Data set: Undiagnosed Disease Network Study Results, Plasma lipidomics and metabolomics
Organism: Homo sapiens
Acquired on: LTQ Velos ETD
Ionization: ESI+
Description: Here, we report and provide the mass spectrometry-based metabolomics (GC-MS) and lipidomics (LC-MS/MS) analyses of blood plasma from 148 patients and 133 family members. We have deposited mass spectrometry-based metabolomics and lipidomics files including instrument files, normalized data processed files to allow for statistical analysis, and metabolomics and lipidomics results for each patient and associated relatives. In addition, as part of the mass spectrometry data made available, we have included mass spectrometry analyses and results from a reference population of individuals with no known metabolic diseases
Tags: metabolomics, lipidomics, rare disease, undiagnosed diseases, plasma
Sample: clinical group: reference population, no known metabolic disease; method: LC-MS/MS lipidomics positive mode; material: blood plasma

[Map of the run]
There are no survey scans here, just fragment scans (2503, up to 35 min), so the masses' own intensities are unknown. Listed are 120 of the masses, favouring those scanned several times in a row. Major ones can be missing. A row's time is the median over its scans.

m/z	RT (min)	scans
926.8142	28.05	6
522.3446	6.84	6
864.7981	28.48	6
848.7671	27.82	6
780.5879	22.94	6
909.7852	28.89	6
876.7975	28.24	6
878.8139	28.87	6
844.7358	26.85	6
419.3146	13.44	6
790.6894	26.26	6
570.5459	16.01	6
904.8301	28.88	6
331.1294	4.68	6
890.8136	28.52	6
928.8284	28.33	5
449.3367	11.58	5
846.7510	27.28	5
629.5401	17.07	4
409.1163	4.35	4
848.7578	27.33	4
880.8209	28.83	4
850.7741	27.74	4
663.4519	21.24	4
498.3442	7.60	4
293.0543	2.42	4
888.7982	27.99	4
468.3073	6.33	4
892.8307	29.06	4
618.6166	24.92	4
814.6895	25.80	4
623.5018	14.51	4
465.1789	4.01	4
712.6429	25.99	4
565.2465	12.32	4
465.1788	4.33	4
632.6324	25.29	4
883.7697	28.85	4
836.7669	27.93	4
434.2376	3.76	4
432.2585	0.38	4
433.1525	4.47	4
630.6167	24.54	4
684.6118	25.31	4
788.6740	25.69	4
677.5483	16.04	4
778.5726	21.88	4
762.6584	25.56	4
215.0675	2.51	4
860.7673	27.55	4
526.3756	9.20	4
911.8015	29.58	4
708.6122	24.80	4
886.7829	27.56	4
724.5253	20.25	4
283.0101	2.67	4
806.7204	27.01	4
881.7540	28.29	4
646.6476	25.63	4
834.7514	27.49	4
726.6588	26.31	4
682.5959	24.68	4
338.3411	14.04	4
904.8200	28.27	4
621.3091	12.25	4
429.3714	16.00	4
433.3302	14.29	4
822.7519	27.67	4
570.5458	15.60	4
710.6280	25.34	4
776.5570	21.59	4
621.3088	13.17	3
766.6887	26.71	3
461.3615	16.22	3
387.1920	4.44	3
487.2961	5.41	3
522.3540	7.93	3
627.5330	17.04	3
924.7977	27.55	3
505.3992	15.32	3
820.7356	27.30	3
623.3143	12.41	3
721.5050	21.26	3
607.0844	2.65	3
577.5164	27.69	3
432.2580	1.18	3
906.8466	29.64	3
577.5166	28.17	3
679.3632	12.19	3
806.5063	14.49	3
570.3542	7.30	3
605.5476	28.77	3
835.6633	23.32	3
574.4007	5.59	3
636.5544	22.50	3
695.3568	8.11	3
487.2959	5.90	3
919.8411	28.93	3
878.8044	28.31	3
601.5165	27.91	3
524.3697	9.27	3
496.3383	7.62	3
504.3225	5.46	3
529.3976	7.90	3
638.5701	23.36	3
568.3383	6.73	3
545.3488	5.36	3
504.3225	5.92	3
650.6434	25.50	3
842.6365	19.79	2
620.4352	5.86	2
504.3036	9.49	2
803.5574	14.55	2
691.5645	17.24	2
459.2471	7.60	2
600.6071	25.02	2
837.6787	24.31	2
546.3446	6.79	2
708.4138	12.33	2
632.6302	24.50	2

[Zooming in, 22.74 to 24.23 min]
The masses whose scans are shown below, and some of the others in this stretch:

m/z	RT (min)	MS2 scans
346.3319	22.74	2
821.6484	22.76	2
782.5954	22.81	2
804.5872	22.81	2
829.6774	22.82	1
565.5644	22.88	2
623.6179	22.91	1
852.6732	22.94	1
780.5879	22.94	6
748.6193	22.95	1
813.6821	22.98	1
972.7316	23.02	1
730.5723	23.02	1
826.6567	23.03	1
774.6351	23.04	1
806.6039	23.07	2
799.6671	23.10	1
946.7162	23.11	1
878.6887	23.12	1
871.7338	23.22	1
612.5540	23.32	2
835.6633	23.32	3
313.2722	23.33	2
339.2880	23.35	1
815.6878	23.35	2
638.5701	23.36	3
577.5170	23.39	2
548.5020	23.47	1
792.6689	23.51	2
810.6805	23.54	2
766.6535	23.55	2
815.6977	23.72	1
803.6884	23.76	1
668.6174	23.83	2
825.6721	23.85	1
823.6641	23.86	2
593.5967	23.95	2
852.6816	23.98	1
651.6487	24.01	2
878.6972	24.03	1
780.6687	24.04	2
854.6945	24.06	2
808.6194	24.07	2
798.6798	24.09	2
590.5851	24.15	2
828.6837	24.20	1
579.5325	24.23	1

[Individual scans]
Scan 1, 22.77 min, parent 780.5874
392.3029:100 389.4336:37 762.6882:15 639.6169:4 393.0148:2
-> Tentatively the lipid PE 40:3 (C45H84NO8P, [M+H-H2O]+).

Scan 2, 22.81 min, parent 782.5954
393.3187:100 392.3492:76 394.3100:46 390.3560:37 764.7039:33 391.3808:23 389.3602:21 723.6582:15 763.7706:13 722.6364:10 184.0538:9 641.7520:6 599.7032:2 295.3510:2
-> Tentative composition C45H83NO7P+. What was isolated is the M+2 isotope of that ion.

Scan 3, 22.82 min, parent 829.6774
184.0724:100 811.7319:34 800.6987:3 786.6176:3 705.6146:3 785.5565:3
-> Tentative composition C47H94N2O7P+.

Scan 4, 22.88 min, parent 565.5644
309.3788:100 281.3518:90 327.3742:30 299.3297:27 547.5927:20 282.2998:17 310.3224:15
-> Tentative composition C36H73N2O2+. A better scan would help confirm this. Much of the strong signal is not assigned to this ion.

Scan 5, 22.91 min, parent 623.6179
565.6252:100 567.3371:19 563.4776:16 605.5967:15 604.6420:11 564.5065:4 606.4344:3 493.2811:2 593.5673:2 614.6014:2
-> Reads as inorganic or metal-containing ion. A better scan would help confirm this.

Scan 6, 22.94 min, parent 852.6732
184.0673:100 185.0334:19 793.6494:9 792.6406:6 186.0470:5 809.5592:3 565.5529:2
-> Tentative composition C50H93NO7P+. What was isolated is the M+2 isotope of that ion.

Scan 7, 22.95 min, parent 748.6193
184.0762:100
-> Probably PC O-34:0, C42H86NO7P, as [M+H]+.

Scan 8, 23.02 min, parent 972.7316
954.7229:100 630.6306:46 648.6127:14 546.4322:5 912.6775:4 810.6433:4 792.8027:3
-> Neutral losses: H2O to 954.7229. Assigned product ions: 954.7229 C54H100NO12+, 912.6775 C51H94NO12+. Tentative composition C54H102NO13+. Likely class: Sphingolipids.

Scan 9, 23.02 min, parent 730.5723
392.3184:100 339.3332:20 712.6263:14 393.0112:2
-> The ion is C41H81NO7P+. Likely class: Glycerophospholipids. A better scan would help confirm this.

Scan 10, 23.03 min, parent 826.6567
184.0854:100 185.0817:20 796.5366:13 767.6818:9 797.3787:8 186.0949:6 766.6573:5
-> Tentatively the lipid PC O-40:4 (C48H90NO7P, [M+H]+). What was isolated is the M+2 isotope of that ion.

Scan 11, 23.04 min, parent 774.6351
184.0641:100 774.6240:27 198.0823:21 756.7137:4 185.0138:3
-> Tentative composition C44H89NO7P+. A better scan would help confirm this.

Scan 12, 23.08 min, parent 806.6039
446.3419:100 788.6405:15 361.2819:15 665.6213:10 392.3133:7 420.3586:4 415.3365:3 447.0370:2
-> The ion is C47H85NO7P+. A better scan would help confirm this.

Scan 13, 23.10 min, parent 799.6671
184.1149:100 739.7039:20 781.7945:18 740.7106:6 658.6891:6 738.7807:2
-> The ion is C46H92N2O6P+. A better scan would help confirm this. Much of the strong signal is not assigned to this ion.

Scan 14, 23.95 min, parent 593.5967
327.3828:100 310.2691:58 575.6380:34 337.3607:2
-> Tentative composition C38H77N2O2+. A better scan would help confirm this.

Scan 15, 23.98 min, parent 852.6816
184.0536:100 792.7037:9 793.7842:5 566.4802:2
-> Tentative composition C50H95NO7P+. A better scan would help confirm this.

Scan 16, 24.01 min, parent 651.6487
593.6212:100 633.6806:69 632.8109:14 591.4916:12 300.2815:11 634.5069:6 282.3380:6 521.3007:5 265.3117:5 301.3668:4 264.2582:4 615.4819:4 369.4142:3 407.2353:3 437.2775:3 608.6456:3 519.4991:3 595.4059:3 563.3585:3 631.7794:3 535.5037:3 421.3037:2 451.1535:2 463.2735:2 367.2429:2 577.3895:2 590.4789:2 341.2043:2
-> Reads as inorganic or metal-containing ion. A better scan would help confirm this.

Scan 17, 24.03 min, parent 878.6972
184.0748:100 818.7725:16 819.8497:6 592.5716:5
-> Ion C52H97NO7P+, likely [M+H]+ of C52H96NO7P; structure open. Likely class: Glycerophospholipids.

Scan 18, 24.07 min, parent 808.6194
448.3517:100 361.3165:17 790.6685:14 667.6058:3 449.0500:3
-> The ion is C47H87NO7P+. A better scan would help confirm this.

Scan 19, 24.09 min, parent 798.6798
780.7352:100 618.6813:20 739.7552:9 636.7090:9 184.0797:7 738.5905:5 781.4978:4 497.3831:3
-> The ion is C47H92NO8+. A better scan would help confirm this.

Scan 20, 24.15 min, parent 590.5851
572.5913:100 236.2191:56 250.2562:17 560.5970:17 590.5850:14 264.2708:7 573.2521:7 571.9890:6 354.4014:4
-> Tentative composition C39H76NO2+. Much of the strong signal is not assigned to this ion.

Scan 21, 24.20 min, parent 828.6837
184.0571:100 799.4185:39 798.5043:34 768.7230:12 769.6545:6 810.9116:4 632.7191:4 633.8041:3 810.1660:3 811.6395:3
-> The ion is C48H95NO7P+. A better scan would help confirm this.

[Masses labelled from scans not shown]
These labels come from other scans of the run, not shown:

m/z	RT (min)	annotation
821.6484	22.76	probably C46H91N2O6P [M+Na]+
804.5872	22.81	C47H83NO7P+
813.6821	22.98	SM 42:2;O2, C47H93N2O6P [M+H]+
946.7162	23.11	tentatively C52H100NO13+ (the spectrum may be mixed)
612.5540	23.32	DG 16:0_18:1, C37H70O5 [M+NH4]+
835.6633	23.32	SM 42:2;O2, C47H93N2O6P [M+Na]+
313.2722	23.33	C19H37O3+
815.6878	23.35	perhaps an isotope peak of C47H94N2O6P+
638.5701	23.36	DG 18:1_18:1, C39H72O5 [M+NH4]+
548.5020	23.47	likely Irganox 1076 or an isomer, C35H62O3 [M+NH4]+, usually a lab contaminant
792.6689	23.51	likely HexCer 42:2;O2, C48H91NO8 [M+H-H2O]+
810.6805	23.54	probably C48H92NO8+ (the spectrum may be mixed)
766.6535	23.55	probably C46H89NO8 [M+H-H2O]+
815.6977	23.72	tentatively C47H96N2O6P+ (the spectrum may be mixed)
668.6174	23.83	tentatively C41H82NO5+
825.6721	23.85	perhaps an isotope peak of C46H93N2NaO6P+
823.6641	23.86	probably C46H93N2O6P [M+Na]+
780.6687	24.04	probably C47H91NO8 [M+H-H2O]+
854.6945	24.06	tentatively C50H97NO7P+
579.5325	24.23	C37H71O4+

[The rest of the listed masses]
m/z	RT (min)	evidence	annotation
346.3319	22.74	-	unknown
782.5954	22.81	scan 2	perhaps an isotope peak of C45H83NO7P+
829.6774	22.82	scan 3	tentatively C47H94N2O7P+
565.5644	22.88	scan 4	tentatively C36H73N2O2+ (the spectrum may be mixed)
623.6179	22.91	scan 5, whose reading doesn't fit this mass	unknown
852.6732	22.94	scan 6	perhaps an isotope peak of C50H93NO7P+
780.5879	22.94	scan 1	tentatively PE 40:3, C45H84NO8P [M+H-H2O]+
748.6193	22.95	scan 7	likely PC O-34:0, C42H86NO7P [M+H]+
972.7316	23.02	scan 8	tentatively C54H102NO13+
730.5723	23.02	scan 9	probably C41H81NO7P+
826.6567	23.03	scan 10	perhaps an isotope peak of C48H91NO7P+
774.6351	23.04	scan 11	tentatively C44H89NO7P+
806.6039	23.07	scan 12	probably C47H85NO7P+
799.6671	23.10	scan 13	probably C46H92N2O6P+ (the spectrum may be mixed)
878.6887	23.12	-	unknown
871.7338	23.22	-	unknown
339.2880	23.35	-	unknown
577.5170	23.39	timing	probably [M+H-H2O]+ of the molecule that gives 612.5540 (DG 16:0_18:1)
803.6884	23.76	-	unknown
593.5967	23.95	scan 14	tentatively C38H77N2O2+
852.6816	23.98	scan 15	tentatively C50H95NO7P+
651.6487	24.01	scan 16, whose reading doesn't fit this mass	unknown
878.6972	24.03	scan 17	probably C52H96NO7P [M+H]+
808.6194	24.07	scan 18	probably C47H87NO7P+
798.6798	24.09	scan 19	probably C47H92NO8+
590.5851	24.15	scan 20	tentatively C39H76NO2+ (the spectrum may be mixed)
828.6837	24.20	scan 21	probably C48H95NO7P+

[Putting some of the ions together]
- At 23.32 min, 2 masses probably come from one molecule, DG 16:0_18:1 (C37H70O5): 612.5540 [M+NH4]+ and 577.5170 [M+H-H2O]+.